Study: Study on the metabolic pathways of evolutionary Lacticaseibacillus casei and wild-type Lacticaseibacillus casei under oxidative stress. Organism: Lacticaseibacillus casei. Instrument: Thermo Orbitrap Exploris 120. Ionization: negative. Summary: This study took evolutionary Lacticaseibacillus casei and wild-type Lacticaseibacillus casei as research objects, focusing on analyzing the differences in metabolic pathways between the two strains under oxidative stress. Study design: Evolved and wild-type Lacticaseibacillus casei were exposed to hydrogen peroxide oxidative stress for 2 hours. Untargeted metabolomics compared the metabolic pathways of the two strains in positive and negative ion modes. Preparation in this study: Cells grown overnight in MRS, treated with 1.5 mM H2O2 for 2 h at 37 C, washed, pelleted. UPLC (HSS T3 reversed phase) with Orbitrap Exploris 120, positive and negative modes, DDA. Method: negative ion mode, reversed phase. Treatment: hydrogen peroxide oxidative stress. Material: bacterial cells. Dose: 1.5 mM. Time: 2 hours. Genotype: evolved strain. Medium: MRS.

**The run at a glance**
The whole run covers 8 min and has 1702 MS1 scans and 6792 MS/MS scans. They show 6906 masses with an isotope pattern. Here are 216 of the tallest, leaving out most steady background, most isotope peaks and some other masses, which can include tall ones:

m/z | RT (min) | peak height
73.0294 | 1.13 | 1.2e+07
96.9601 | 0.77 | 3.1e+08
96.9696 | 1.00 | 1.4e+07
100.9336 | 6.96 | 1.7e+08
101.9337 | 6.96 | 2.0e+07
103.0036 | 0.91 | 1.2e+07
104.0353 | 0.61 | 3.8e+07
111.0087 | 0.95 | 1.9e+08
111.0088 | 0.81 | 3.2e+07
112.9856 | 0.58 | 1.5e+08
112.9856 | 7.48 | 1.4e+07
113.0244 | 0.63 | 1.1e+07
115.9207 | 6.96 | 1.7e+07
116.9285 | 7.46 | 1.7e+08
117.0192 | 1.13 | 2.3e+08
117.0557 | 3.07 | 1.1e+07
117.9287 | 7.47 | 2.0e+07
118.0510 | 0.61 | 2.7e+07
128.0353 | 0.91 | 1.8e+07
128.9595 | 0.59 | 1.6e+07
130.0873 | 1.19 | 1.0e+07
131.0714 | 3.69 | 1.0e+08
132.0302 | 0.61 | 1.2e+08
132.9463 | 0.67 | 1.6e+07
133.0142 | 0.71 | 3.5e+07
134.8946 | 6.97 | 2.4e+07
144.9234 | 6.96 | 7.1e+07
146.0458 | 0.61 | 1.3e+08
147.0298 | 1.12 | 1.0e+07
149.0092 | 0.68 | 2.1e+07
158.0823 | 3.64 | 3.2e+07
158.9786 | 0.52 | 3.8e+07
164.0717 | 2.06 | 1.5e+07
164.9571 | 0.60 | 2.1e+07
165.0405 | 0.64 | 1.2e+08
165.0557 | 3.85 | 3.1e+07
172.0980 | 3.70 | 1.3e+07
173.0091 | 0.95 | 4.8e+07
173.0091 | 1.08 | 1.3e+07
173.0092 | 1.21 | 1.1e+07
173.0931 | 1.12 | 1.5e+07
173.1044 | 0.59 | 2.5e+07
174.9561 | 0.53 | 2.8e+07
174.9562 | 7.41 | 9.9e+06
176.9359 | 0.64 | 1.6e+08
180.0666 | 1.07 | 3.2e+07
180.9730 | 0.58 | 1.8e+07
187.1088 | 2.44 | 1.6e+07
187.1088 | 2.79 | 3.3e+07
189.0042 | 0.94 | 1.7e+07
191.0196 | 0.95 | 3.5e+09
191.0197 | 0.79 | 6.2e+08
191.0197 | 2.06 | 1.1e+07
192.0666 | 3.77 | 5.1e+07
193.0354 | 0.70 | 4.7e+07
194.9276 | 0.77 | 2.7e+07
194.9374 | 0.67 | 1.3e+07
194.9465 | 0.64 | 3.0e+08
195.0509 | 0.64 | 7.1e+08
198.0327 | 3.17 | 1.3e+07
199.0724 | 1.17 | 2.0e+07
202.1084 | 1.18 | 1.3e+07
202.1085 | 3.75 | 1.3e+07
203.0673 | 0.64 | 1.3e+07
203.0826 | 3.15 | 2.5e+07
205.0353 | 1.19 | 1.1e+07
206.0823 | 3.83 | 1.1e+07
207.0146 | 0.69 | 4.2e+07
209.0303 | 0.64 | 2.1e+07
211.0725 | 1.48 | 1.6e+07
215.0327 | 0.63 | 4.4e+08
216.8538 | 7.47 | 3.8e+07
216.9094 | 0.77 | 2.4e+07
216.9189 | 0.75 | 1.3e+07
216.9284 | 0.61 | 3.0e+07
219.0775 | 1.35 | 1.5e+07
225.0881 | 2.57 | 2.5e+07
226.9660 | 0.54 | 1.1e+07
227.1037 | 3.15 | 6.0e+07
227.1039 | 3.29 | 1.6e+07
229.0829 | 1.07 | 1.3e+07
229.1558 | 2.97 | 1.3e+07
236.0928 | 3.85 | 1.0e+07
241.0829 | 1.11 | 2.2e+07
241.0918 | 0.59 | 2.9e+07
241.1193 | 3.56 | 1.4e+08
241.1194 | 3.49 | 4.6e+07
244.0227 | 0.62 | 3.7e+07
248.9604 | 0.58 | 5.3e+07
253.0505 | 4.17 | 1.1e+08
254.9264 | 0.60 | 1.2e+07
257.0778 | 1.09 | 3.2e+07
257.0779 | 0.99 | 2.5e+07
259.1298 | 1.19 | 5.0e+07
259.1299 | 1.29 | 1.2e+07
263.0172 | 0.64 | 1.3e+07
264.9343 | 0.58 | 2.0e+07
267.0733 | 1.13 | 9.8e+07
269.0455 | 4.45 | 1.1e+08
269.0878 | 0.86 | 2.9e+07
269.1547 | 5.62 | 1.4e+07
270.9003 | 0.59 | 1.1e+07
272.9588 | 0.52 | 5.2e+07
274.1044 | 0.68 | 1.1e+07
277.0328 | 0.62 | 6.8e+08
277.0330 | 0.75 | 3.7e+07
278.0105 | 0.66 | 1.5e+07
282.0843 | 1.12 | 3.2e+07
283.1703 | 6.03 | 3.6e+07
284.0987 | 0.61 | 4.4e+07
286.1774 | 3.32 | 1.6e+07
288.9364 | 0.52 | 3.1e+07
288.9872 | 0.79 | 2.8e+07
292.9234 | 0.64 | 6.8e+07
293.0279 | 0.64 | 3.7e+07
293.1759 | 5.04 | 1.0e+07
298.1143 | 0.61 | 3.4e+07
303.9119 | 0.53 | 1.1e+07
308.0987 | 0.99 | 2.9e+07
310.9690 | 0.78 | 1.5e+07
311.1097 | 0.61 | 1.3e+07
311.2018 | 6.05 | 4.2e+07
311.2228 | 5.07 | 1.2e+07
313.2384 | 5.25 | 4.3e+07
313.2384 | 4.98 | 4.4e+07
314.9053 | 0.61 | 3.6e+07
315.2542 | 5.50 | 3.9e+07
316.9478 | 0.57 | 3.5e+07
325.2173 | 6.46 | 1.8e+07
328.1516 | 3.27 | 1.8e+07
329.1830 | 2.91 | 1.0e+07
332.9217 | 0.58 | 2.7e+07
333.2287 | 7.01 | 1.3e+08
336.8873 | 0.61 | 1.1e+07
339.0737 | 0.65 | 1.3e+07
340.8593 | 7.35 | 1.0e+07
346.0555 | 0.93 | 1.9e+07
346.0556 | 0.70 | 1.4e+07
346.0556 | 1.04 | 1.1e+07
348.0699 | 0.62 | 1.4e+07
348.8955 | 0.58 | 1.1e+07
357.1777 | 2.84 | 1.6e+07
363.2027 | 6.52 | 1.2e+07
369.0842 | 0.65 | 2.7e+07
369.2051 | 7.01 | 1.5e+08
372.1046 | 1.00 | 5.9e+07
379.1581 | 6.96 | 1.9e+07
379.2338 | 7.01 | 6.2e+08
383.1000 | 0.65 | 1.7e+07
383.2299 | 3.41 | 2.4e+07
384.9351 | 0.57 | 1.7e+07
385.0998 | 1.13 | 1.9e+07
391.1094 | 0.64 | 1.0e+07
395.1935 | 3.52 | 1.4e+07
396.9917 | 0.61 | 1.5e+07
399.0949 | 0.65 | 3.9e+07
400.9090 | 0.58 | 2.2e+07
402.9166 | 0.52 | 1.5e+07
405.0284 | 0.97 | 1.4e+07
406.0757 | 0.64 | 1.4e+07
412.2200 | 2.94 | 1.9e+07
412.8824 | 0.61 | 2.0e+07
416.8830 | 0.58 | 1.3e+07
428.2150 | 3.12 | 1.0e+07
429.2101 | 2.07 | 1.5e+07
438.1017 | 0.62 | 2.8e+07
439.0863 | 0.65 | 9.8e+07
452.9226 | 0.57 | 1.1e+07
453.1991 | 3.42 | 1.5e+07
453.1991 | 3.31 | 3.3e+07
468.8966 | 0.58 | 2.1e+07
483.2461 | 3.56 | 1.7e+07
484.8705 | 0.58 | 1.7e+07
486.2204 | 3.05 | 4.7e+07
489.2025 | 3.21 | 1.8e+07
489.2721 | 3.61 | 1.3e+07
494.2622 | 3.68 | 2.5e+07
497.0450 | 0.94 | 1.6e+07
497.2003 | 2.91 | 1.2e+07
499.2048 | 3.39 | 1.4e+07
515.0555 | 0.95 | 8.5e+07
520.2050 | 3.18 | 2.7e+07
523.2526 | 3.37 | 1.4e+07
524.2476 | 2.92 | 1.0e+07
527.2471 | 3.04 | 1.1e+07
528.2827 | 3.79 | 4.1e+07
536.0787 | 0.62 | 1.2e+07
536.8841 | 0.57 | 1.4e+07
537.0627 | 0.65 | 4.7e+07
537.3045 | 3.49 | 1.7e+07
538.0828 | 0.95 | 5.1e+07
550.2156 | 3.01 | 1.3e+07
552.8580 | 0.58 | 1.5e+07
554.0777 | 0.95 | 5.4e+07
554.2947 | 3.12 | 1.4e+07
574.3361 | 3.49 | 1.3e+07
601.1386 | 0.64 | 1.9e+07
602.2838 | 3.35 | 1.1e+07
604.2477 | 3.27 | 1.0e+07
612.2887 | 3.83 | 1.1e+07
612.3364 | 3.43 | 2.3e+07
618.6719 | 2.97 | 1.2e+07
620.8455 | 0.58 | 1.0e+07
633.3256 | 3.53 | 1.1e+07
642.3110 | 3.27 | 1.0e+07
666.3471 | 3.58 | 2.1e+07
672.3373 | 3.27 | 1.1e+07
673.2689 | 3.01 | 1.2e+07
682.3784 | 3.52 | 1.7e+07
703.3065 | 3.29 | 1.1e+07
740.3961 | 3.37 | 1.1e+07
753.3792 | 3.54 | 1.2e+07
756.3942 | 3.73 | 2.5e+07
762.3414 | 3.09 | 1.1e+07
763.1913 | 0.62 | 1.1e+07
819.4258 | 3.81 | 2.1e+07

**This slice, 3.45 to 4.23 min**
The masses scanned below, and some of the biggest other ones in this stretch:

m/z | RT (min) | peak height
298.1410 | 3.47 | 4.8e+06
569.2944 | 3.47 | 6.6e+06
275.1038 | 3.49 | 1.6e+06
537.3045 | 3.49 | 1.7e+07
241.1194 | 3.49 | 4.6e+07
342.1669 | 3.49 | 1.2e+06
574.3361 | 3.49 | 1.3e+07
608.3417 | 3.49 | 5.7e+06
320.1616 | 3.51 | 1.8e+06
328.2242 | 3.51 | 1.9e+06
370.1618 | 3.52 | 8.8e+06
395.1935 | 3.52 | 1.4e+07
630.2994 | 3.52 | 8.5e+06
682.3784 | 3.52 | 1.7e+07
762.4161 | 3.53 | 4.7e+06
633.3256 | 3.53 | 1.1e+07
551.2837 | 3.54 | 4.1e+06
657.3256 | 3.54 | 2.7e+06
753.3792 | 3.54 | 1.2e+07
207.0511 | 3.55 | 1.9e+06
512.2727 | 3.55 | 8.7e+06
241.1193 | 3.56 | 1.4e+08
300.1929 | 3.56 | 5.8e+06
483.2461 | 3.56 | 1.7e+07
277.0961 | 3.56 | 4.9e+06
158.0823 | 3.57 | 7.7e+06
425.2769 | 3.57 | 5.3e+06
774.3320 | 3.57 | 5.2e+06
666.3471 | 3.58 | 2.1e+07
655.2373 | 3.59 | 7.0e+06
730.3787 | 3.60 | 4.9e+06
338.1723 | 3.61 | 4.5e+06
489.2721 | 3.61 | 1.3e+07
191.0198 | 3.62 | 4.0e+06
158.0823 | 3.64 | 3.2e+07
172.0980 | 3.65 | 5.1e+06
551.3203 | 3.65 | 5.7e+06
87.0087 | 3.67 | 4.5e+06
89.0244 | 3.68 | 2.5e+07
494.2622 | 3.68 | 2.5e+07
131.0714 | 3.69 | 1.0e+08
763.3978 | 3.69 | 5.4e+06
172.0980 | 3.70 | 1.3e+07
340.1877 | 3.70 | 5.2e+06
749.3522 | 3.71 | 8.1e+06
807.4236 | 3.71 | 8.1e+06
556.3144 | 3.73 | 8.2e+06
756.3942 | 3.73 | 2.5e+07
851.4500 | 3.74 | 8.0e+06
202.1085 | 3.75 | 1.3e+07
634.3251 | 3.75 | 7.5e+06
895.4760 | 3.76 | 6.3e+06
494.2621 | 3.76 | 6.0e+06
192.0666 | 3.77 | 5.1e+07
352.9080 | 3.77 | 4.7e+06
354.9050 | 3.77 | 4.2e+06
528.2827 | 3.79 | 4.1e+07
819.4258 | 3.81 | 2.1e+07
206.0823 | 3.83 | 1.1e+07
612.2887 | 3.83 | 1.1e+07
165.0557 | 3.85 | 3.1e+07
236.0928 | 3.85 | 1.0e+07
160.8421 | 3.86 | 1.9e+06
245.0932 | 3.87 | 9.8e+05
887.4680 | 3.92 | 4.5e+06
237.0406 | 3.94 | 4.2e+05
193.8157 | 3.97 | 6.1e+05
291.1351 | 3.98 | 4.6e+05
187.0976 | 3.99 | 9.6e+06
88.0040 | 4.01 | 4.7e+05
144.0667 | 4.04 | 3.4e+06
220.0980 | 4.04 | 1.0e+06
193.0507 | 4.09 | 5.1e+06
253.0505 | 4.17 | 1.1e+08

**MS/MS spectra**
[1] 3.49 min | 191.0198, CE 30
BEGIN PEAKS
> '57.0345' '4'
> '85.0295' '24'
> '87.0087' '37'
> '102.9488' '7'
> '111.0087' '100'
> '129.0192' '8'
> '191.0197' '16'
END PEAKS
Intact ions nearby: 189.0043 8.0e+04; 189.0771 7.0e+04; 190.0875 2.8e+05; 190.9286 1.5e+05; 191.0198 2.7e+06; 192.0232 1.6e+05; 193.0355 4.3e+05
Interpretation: Putatively Citric acid (C6H8O7, [M-H]-): O=C(O)CC(O)(CC(=O)O)C(=O)O Isomers are not excluded.
Peak assignments:
  57.0345 C3H5O- loss of C3H2O6
  85.0295 C4H5O2- loss of C2H2O5
  87.0087 C3H3O3- loss of C3H4O4
  111.0087 C5H3O3- loss of CH4O4
  129.0192 C5H5O4- loss of CH2O3
  191.0197 C6H7O7- precursor

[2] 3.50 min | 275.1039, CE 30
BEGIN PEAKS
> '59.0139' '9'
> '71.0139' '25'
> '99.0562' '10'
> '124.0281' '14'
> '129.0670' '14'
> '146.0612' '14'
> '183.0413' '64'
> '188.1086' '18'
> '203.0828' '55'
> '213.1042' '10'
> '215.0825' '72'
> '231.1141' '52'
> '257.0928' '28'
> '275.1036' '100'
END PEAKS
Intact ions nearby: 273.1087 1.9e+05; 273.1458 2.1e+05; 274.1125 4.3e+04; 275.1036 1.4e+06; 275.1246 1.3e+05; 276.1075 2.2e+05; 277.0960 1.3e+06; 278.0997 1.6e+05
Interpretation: Ion formula C14H15N2O4-; adduct and structure open.
Peak assignments:
  59.0139 C2H3O2-
  71.0139 C3H3O2-
  99.0562 C4H7N2O- loss of C10H8O3
  124.0281 C5H4N2O2-•
  129.0670 C5H9N2O2- loss of C9H6O2
  146.0612 C9H8NO- loss of C5H7NO3
  183.0413 C7H7N2O4- loss of C7H8
  188.1086 C12H14NO- loss of C2HNO3
  203.0828 C11H11N2O2- loss of C3H4O2
  213.1042 C13H13N2O- loss of CH2O3
  215.0825 C12H11N2O2- loss of C2H4O2
  231.1141 C13H15N2O2- loss of CO2
  257.0928 C14H13N2O3- loss of H2O
  275.1036 C14H15N2O4- precursor

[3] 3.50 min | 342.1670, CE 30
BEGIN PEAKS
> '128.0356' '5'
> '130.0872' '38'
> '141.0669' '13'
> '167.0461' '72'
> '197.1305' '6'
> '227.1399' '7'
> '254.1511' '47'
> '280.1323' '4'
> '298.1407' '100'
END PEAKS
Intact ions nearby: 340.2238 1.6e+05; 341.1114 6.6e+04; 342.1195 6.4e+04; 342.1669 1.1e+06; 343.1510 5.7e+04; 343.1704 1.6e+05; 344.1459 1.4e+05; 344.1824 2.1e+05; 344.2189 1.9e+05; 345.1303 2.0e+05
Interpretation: C15H24N3O6-; most likely C15H25N3O6 as [M-H]-. No structure assigned.
Candidates for C15H25N3O6 [M-H]-, with the chance of each:
  CCC(C)C(NC(=O)C(NC(=O)C1CCC(=O)N1)C(C)O)C(=O)O (in silico): 0.06
  CC(C)CC(NC(=O)C(NC(=O)C1CCC(=O)N1)C(C)O)C(=O)O (in silico): 0.05
  other: 0.89
Peak assignments:
  128.0356 C5H6NO3-
  130.0872 C6H12NO2-
  141.0669 C6H9N2O2-
  167.0461 C7H7N2O3- loss of C8H17NO3
  197.1305 C10H17N2O2- loss of C5H7NO4
  227.1399 C11H19N2O3- loss of C4H5NO3
  254.1511 C12H20N3O3- loss of C3H4O3
  298.1407 C13H20N3O5- loss of C2H4O

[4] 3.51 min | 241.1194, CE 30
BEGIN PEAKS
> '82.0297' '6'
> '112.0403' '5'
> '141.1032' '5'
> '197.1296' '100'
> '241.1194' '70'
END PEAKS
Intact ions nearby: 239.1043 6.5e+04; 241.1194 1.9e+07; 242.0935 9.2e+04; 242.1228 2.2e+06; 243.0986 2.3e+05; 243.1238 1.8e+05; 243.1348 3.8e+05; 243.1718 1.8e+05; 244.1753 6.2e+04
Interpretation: Ion formula C11H17N2O4-; adduct and structure open. Class: Carboxylic acids and derivatives. May be an in-source fragment.
Peak assignments:
  82.0297 C4H4NO- loss of C7H13NO3
  112.0403 C5H6NO2- loss of C6H11NO2
  141.1032 C7H13N2O- loss of C4H4O3
  197.1296 C10H17N2O2- loss of CO2
  241.1194 C11H17N2O4- precursor

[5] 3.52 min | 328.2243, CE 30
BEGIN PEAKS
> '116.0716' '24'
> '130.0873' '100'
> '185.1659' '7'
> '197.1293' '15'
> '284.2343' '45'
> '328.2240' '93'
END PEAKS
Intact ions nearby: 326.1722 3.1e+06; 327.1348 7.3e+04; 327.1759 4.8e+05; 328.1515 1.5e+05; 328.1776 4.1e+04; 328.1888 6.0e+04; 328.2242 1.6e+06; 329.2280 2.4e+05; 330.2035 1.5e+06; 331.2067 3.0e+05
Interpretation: C16H30N3O4-; most likely C16H31N3O4 as [M-H]-. No structure assigned.
Candidates for C16H31N3O4 [M-H]-, with the chance of each:
  Val-Val-Ile, CCC(C)C(NC(=O)C(NC(=O)C(N)C(C)C)C(C)C)C(=O)O: 0.10
  Val-Val-Leu, CC(C)CC(NC(=O)C(NC(=O)C(N)C(C)C)C(C)C)C(=O)O: 0.09
  other: 0.81
Peak assignments:
  116.0716 C5H10NO2-
  130.0873 C6H12NO2- loss of C10H18N2O2
  185.1659 C10H21N2O- loss of C6H9NO3
  197.1293 C10H17N2O2- loss of C6H13NO2
  284.2343 C15H30N3O2- loss of CO2
  328.2240 C16H30N3O4- precursor

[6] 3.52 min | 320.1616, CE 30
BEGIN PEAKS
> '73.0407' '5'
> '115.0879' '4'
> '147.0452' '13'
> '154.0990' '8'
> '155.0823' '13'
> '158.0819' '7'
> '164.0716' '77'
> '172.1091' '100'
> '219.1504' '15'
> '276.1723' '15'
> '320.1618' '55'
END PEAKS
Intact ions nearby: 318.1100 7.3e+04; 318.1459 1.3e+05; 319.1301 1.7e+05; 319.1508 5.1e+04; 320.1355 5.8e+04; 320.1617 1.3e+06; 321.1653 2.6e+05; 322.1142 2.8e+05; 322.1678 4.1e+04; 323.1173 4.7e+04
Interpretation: Ion formula C16H22N3O4-; adduct and structure open.
Peak assignments:
  73.0407 C2H5N2O-
  115.0879 C5H11N2O-
  147.0452 C9H7O2- loss of C7H15N3O2
  154.0990 C7H12N3O- loss of C9H10O3
  155.0823 C7H11N2O2- loss of C9H11NO2
  158.0819 C7H12NO3- loss of C9H10N2O
  164.0716 C9H10NO2- loss of C7H12N2O2
  172.1091 C7H14N3O2- loss of C9H8O2
  219.1504 C13H19N2O- loss of C3H3NO3
  276.1723 C15H22N3O2- loss of CO2
  320.1618 C16H22N3O4- precursor

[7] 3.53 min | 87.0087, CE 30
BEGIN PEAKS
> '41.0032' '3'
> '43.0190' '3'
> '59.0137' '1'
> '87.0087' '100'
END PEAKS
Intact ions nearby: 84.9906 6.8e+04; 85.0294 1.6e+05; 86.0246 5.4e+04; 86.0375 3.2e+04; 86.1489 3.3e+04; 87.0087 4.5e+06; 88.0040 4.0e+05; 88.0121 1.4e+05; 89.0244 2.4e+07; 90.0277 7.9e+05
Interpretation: Ion formula C3H3O3-; adduct and structure open.
Peak assignments:
  41.0032 C2HO- loss of CH2O2
  43.0190 C2H3O- loss of CO2
  59.0137 C2H3O2- loss of CO
  87.0087 C3H3O3- precursor

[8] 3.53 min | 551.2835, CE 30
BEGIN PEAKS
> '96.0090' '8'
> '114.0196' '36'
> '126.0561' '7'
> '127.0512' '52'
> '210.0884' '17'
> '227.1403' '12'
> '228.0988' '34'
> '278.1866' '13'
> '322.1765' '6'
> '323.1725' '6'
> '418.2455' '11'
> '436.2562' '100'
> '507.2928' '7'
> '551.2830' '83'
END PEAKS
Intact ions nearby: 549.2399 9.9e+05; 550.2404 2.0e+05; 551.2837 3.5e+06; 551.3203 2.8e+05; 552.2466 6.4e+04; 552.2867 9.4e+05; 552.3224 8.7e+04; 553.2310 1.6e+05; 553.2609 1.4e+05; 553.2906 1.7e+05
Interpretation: Ion formula C25H39N6O8-; adduct and structure open.
Peak assignments:
  96.0090 C4H2NO2-
  114.0196 C4H4NO3-
  126.0561 C6H8NO2-
  127.0512 C5H7N2O2-
  210.0884 C9H12N3O3-
  227.1403 C11H19N2O3-
  228.0988 C9H14N3O4-
  278.1866 C15H24N3O2-
  322.1765 C16H24N3O4-
  323.1725 C15H23N4O4-
  436.2562 C21H34N5O5- loss of C4H5NO3
  507.2928 C24H39N6O6- loss of CO2
  551.2830 C25H39N6O8- precursor

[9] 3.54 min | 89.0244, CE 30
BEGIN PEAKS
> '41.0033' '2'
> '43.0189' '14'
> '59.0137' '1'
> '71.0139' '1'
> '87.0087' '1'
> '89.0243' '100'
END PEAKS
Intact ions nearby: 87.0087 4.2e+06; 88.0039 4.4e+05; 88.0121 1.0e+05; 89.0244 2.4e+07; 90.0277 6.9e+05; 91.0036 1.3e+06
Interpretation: Ion formula C3H5O3-; adduct and structure open.
Peak assignments:
  41.0033 C2HO- loss of CH4O2
  43.0189 C2H3O- loss of CH2O2
  59.0137 C2H3O2- loss of CH2O
  71.0139 C3H3O2- loss of H2O
  89.0243 C3H5O3- precursor

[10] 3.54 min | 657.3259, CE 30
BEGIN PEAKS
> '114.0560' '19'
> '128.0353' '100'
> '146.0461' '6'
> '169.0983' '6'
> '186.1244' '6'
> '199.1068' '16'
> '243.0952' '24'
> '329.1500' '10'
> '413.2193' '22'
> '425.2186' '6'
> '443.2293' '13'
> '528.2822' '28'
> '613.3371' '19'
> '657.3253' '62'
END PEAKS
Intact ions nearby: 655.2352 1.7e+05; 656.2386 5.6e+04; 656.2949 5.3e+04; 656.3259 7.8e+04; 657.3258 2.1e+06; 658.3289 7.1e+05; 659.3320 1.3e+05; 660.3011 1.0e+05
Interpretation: Ion formula C32H45N6O9-; adduct and structure open.
Peak assignments:
  114.0560 C5H8NO2-
  128.0353 C5H6NO3-
  146.0461 C5H8NO4-
  169.0983 C8H13N2O2-
  186.1244 C8H16N3O2-
  199.1068 C7H13N5O2-•
  243.0952 C5H15N4O7-
  329.1500 C18H21N2O4-
  528.2822 C27H38N5O6- loss of C5H7NO3
  613.3371 C31H45N6O7- loss of CO2
  657.3253 C32H45N6O9- precursor

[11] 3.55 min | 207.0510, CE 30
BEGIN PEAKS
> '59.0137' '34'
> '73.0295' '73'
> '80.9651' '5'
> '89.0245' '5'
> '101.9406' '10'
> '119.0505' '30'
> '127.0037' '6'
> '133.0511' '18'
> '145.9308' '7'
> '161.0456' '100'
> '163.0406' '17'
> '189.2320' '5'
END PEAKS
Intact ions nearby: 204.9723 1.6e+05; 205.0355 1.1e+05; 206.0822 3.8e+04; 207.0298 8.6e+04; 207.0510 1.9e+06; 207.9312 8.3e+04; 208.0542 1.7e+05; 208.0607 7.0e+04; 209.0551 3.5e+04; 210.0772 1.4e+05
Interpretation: Ion formula C7H11O7-; adduct and structure open.
Peak assignments:
  59.0137 C2H3O2- loss of C5H8O5
  73.0295 C3H5O2- loss of C4H6O5
  89.0245 C3H5O3- loss of C4H6O4
  127.0037 C5H3O4-
  133.0511 C5H9O4- loss of C2H2O3
  161.0456 C6H9O5- loss of CH2O2

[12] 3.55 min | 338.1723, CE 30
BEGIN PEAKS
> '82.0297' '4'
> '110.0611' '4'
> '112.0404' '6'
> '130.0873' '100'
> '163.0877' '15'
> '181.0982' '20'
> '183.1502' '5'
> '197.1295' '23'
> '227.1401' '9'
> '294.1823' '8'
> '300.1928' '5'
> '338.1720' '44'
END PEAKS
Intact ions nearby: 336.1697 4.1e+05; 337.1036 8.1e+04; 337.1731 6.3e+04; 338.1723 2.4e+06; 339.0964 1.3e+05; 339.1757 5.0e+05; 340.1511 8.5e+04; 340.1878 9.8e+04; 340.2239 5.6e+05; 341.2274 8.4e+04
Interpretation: C16H24N3O5-; most likely C16H25N3O5 as [M-H]-. No structure assigned.
Peak assignments:
  82.0297 C4H4NO-
  110.0611 C6H8NO-
  112.0404 C5H6NO2-
  130.0873 C6H12NO2-
  163.0877 C9H11N2O- loss of C7H13NO4
  181.0982 C9H13N2O2- loss of C7H11NO3
  183.1502 C10H19N2O- loss of C6H5NO4
  197.1295 C10H17N2O2- loss of C6H7NO3
  227.1401 C11H19N2O3- loss of C5H5NO2
  294.1823 C15H24N3O3- loss of CO2
  338.1720 C16H24N3O5- precursor

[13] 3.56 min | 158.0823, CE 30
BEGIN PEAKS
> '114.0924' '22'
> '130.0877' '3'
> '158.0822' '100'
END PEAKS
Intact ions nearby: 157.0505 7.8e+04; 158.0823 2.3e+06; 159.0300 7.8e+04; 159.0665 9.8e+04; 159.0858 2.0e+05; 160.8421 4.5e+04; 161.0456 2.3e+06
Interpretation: C7H12NO3-; most likely C7H13NO3 as [M-H]-. No structure assigned.
Candidates for C7H13NO3 [M-H]-, with the chance of each:
  2-formamido-3-methylpentanoic acid, CCC(C)C(NC=O)C(=O)O: 0.15
  5-formamido-3-methylpentanoic acid, CC(CCNC=O)CC(=O)O: 0.06
  2-(2,2-dimethylpropanoylamino)acetic acid, CC(C)(C)C(=O)NCC(=O)O: 0.03
  other: 0.76
Peak assignments:
  114.0924 C6H12NO- loss of CO2
  130.0877 C6H12NO2- loss of CO
  158.0822 C7H12NO3- precursor

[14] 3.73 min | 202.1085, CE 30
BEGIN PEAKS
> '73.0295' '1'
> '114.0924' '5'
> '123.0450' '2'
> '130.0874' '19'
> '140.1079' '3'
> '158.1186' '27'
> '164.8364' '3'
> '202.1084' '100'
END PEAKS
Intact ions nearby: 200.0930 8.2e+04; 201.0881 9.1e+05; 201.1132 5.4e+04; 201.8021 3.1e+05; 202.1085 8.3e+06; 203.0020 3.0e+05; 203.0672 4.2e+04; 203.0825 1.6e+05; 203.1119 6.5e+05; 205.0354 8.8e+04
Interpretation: C9H16NO4-; most likely C9H17NO4 as [M-H]-. No structure assigned. Class: Carboxylic acids and derivatives.
Candidates for C9H17NO4 [M-H]-, with the chance of each:
  N-Lactoyl-leucine (N-Lac-Leu), CC(C)CC(NC(=O)C(C)O)C(=O)O: 0.24
  N-Lactoyl-isoleucine (N-Lac-Ile), CCC(C)C(NC(=O)C(C)O)C(=O)O (in silico): 0.04
  other: 0.72
Peak assignments:
  73.0295 C3H5O2- loss of C6H11NO2
  114.0924 C6H12NO- loss of C3H4O3
  123.0450 C7H7O2-
  130.0874 C6H12NO2- loss of C3H4O2
  140.1079 C8H14NO- loss of CH2O3
  158.1186 C8H16NO2- loss of CO2
  202.1084 C9H16NO4- precursor

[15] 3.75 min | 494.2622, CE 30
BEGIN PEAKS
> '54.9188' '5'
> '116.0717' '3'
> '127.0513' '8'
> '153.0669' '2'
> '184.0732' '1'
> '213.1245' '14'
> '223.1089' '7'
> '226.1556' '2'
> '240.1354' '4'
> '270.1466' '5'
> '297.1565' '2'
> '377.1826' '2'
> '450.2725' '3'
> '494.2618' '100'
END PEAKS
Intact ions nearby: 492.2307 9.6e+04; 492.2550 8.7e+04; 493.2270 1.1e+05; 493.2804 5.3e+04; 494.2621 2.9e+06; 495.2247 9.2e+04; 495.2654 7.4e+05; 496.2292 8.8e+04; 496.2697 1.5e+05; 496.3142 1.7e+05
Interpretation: Ion formula C23H36N5O7-; adduct and structure open.
Peak assignments:
  116.0717 C5H10NO2-
  127.0513 C5H7N2O2-
  153.0669 C7H9N2O2-
  184.0732 C7H10N3O3-
  213.1245 C10H17N2O3-
  223.1089 C11H15N2O3-
  226.1556 C11H20N3O2-
  240.1354 C11H18N3O3-
  270.1466 C12H20N3O4-
  297.1565 C13H21N4O4- loss of C10H15NO3
  377.1826 C18H25N4O5- loss of C5H11NO2
  450.2725 C22H36N5O5- loss of CO2
  494.2618 C23H36N5O7- precursor

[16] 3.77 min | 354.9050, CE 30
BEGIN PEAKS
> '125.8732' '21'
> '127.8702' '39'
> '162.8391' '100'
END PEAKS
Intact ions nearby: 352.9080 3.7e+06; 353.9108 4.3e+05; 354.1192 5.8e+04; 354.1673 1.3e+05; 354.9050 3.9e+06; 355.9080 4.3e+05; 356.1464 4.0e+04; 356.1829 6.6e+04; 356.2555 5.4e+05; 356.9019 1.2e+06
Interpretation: Likely inorganic or metal-containing ion.

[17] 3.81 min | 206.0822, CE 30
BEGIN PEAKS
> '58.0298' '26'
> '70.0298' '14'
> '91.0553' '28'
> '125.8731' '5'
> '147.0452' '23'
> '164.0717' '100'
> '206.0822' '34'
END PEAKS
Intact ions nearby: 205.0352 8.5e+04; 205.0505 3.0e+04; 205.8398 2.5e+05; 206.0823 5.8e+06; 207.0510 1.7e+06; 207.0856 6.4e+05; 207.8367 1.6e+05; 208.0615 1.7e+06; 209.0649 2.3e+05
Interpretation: [M-H]- of N-acetylphenylalanine (C11H13NO3); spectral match. CC(=O)NC(Cc1ccccc1)C(=O)O.
Peak assignments:
  58.0298 C2H4NO- loss of C9H8O2
  70.0298 C3H4NO- loss of C8H8O2
  91.0553 C7H7- loss of C4H5NO3
  147.0452 C9H7O2- loss of C2H5NO
  164.0717 C9H10NO2- loss of C2H2O
  206.0822 C11H12NO3- precursor

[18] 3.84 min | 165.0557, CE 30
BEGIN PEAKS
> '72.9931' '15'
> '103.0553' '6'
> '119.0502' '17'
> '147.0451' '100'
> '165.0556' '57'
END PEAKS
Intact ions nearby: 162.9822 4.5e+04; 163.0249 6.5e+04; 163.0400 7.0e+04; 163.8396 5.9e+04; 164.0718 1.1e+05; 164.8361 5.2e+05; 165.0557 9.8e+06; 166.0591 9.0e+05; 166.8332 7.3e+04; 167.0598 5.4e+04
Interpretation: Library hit: 3-phenyllactic acid; C9H10O3; [M-H]-; O=C(O)C(O)Cc1ccccc1. Alternative with the same formula: Tropic acid (O=C(O)C(CO)c1ccccc1).
Peak assignments:
  72.9931 C2HO3- loss of C7H8
  103.0553 C8H7- loss of CH2O3
  119.0502 C8H7O- loss of CH2O2
  147.0451 C9H7O2- loss of H2O
  165.0556 C9H9O3- precursor

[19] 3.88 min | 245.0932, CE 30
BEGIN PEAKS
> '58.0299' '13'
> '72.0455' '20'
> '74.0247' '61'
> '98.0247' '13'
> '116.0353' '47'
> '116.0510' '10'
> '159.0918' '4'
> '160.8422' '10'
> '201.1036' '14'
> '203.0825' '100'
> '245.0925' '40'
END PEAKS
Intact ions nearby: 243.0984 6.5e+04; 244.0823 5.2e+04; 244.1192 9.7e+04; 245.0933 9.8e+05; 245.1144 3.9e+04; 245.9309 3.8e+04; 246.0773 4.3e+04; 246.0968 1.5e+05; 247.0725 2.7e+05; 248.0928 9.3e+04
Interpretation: [M-H]-, C13H14N2O3, CC(=O)NC(Cc1c[nH]c2ccccc12)C(=O)O, N-Acetyltryptophan [level 2].
Peak assignments:
  58.0299 C2H4NO- loss of C11H9NO2
  72.0455 C3H6NO- loss of C10H7NO2
  74.0247 C2H4NO2- glycinate
  98.0247 C4H4NO2- loss of C9H9NO
  116.0353 C4H6NO3- loss of C9H7N
  159.0918 C10H11N2- loss of C3H2O3
  201.1036 C12H13N2O- loss of CO2
  203.0825 C11H11N2O2- loss of C2H2O
  245.0925 C13H13N2O3- precursor

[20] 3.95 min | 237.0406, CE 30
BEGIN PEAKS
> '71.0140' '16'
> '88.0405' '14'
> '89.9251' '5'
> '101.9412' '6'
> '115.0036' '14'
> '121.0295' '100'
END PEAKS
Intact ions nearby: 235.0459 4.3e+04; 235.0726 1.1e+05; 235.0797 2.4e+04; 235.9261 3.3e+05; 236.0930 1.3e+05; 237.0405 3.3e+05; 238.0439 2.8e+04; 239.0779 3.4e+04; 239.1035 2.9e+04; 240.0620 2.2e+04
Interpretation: Tentatively 2-(benzoyloxy)butanedioic acid, O=C(O)CC(OC(=O)c1ccccc1)C(=O)O (C11H10O6, [M-H]-).
Candidates for C11H10O6 [M-H]-, with the chance of each:
  2-(benzoyloxy)butanedioic acid, O=C(O)CC(OC(=O)c1ccccc1)C(=O)O: 0.69
  other: 0.31
Peak assignments:
  71.0140 C3H3O2- loss of C8H6O4
  115.0036 C4H3O4- loss of C7H6O2
  121.0295 C7H5O2- loss of C4H4O4

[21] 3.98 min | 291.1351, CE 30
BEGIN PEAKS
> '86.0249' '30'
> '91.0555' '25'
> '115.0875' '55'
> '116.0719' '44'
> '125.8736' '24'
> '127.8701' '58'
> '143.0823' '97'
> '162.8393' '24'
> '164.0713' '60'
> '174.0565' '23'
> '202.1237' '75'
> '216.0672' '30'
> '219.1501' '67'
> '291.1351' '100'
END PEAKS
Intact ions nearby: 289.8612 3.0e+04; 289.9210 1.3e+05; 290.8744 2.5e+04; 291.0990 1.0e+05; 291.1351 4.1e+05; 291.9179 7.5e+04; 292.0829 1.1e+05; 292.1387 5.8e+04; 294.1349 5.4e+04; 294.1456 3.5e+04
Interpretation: C15H19N2O4-; most likely C15H20N2O4 as [M-H]-. No structure assigned.
Peak assignments:
  86.0249 C3H4NO2-
  91.0555 C7H7-
  115.0875 C5H11N2O- loss of C10H8O3
  116.0719 C5H10NO2- loss of C10H9NO2
  143.0823 C6H11N2O2- loss of C9H8O2
  164.0713 C9H10NO2- loss of C6H9NO2
  174.0565 C10H8NO2- loss of C5H11NO2
  202.1237 C13H16NO- loss of C2H3NO3
  216.0672 C12H10NO3- loss of C3H9NO
  219.1501 C13H19N2O- loss of C2O3
  291.1351 C15H19N2O4- precursor

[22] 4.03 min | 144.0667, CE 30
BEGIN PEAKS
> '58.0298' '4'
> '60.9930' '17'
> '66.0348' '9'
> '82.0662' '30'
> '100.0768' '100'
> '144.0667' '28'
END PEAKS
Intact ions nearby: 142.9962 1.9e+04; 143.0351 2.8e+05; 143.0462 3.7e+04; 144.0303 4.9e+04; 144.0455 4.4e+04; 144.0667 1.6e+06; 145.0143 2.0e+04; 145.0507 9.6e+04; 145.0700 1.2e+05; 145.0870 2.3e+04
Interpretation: C6H10NO3-; most likely C6H11NO3 as [M-H]-. No structure assigned.
Candidates for C6H11NO3 [M-H]-, with the chance of each:
  2-(hydroxyimino)isohexanoic acid, CC(C)CC(=NO)C(=O)O: 0.37
  other: 0.63
Peak assignments:
  58.0298 C2H4NO- loss of C4H6O2
  60.9930 CHO3- loss of C5H9N
  66.0348 C4H4N- loss of C2H6O3
  82.0662 C5H8N- loss of CH2O3
  100.0768 C5H10NO- loss of CO2
  144.0667 C6H10NO3- precursor

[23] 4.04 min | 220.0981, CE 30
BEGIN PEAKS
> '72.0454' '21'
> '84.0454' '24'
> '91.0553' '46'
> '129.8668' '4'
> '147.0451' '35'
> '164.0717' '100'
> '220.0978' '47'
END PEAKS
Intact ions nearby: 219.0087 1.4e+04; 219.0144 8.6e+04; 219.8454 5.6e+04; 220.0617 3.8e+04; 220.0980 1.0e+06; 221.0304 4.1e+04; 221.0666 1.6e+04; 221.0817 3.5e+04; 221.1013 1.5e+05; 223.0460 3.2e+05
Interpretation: Best structure, with high confidence: 3-phenyl-2-(propanoylamino)propanoic acid, CCC(=O)NC(Cc1ccccc1)C(=O)O (C12H15NO3, [M-H]-).
Candidates for C12H15NO3 [M-H]-, with the chance of each:
  3-phenyl-2-(propanoylamino)propanoic acid, CCC(=O)NC(Cc1ccccc1)C(=O)O: 0.93
  other: 0.07
Peak assignments:
  72.0454 C3H6NO- loss of C9H8O2
  84.0454 C4H6NO- loss of C8H8O2
  91.0553 C7H7- loss of C5H7NO3
  147.0451 C9H7O2- loss of C3H7NO
  164.0717 C9H10NO2- loss of C3H4O
  220.0978 C12H14NO3- precursor

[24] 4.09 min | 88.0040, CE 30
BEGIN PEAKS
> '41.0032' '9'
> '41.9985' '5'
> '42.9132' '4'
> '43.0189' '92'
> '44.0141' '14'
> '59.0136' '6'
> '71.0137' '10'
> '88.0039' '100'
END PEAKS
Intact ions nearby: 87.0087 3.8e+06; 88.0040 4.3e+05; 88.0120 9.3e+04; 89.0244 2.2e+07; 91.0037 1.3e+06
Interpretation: Losses from the precursor: CO2 to 44.0141. By mass alone: 41.0032 C2HO-.

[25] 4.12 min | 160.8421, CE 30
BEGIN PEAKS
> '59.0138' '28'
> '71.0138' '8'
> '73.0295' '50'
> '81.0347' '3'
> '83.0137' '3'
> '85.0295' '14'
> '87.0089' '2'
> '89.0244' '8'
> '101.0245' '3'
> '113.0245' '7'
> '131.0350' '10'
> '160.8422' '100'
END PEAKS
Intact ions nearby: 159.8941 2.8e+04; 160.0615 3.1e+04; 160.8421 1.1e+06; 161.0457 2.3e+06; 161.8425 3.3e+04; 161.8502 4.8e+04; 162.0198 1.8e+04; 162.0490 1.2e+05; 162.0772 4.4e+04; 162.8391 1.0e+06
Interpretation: Not annotated. The spectrum may be mixed.

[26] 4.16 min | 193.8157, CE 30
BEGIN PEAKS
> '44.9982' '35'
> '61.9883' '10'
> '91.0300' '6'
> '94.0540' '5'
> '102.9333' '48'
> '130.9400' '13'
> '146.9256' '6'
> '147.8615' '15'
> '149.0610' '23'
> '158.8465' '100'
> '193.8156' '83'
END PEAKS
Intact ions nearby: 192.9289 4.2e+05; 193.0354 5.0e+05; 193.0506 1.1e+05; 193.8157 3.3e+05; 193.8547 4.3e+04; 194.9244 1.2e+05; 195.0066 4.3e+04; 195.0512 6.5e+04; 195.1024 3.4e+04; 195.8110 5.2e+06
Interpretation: Likely inorganic or metal-containing ion. The spectrum may be mixed.

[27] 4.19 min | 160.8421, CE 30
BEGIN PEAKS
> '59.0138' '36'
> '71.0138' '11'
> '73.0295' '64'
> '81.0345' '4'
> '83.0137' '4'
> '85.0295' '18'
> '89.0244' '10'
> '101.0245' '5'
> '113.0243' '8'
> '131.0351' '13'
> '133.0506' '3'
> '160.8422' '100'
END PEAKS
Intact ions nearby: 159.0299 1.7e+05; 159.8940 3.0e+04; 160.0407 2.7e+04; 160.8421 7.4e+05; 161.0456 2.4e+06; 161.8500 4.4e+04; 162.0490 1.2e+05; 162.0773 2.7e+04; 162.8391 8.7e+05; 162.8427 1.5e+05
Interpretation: No annotation. The spectrum may be mixed.

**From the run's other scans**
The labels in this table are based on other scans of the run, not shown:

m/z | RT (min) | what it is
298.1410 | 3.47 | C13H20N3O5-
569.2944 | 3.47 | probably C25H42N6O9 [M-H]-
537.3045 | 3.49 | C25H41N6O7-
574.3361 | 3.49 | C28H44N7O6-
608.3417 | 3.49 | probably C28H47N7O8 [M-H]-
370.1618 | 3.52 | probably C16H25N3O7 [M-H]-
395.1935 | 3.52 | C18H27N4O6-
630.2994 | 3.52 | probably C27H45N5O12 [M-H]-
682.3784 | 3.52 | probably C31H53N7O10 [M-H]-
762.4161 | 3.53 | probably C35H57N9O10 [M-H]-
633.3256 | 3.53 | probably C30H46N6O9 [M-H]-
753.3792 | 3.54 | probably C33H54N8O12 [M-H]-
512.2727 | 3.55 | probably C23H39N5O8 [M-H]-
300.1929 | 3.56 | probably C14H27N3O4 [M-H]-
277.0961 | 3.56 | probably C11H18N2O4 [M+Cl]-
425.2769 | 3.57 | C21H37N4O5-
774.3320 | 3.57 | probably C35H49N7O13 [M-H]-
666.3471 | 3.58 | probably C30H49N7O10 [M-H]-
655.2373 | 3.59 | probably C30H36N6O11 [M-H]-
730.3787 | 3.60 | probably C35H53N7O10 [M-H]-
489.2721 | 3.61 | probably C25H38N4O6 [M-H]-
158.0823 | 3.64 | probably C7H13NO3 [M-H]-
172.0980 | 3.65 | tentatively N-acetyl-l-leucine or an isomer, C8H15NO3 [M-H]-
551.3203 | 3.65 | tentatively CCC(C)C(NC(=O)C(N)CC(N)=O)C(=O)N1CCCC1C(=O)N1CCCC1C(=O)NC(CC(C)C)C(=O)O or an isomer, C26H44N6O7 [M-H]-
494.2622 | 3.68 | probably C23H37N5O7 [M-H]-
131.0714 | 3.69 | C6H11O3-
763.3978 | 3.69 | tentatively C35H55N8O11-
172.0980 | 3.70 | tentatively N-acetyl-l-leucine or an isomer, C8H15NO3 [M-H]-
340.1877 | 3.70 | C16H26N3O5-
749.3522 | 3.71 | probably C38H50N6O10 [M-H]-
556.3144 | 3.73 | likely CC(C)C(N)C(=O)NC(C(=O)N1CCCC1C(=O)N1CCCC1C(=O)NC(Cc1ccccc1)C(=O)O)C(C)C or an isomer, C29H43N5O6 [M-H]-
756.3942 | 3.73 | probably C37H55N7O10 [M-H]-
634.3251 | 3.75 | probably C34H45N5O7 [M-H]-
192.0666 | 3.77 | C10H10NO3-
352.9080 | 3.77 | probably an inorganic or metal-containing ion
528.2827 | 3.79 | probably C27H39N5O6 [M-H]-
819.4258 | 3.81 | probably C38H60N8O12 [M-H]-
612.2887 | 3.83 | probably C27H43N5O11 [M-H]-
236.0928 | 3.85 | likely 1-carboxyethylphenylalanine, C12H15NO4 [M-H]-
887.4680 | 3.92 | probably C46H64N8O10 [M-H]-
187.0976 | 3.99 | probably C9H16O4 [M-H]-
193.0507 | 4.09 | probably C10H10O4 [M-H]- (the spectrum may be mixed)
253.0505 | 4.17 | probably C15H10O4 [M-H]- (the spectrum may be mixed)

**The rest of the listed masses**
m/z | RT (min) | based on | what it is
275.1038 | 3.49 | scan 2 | C14H15N2O4-
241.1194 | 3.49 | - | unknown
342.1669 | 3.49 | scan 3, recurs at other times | probably C15H25N3O6 [M-H]- (perhaps background, or a peak's tail)
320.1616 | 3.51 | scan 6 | C16H22N3O4-
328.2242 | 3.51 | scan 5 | probably C16H31N3O4 [M-H]-
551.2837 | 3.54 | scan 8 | C25H39N6O8-
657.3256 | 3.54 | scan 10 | C32H45N6O9-
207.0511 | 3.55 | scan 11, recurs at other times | C7H11O7- (perhaps background, or a peak's tail)
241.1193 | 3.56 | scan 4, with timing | probably [M-H]- of the molecule that gives 277.0961 (C11H18N2O4)
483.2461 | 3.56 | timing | probably [2M-H]- of the molecule that gives 277.0961 (C11H18N2O4)
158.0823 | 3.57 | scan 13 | probably C7H13NO3 [M-H]-
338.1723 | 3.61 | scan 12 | probably C16H25N3O5 [M-H]-
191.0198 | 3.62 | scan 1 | putatively Citric acid, C6H8O7 [M-H]-
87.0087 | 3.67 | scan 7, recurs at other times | C3H3O3- (perhaps background, or a peak's tail)
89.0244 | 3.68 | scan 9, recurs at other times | C3H5O3- (perhaps background, or a peak's tail)
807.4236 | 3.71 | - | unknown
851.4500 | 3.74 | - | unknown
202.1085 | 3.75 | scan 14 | probably C9H17NO4 [M-H]-
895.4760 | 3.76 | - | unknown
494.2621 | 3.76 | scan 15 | C23H36N5O7-
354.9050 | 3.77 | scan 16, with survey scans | probably an isotope peak of 352.9080
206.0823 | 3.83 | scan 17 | putatively N-acetylphenylalanine, C11H13NO3 [M-H]-
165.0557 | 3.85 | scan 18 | putatively 3-phenyllactic acid or an isomer, C9H10O3 [M-H]-
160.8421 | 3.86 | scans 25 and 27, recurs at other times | unknown (perhaps background, or a peak's tail)
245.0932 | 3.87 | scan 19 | putatively N-Acetyltryptophan, C13H14N2O3 [M-H]-
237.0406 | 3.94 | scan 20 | tentatively 2-(benzoyloxy)butanedioic acid, C11H10O6 [M-H]-
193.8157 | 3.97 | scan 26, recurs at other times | probably an inorganic or metal-containing ion (perhaps background, or a peak's tail)
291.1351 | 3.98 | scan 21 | probably C15H20N2O4 [M-H]-
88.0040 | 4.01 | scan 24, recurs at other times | unknown (perhaps background, or a peak's tail)
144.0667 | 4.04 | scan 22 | probably C6H11NO3 [M-H]-
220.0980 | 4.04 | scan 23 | 3-phenyl-2-(propanoylamino)propanoic acid, C12H15NO3 [M-H]-

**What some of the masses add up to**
- At 3.56 min, 3 masses probably come from one molecule, C11H18N2O4: 277.0961 [M+Cl]-, 241.1193 [M-H]- and 483.2461 [2M-H]-.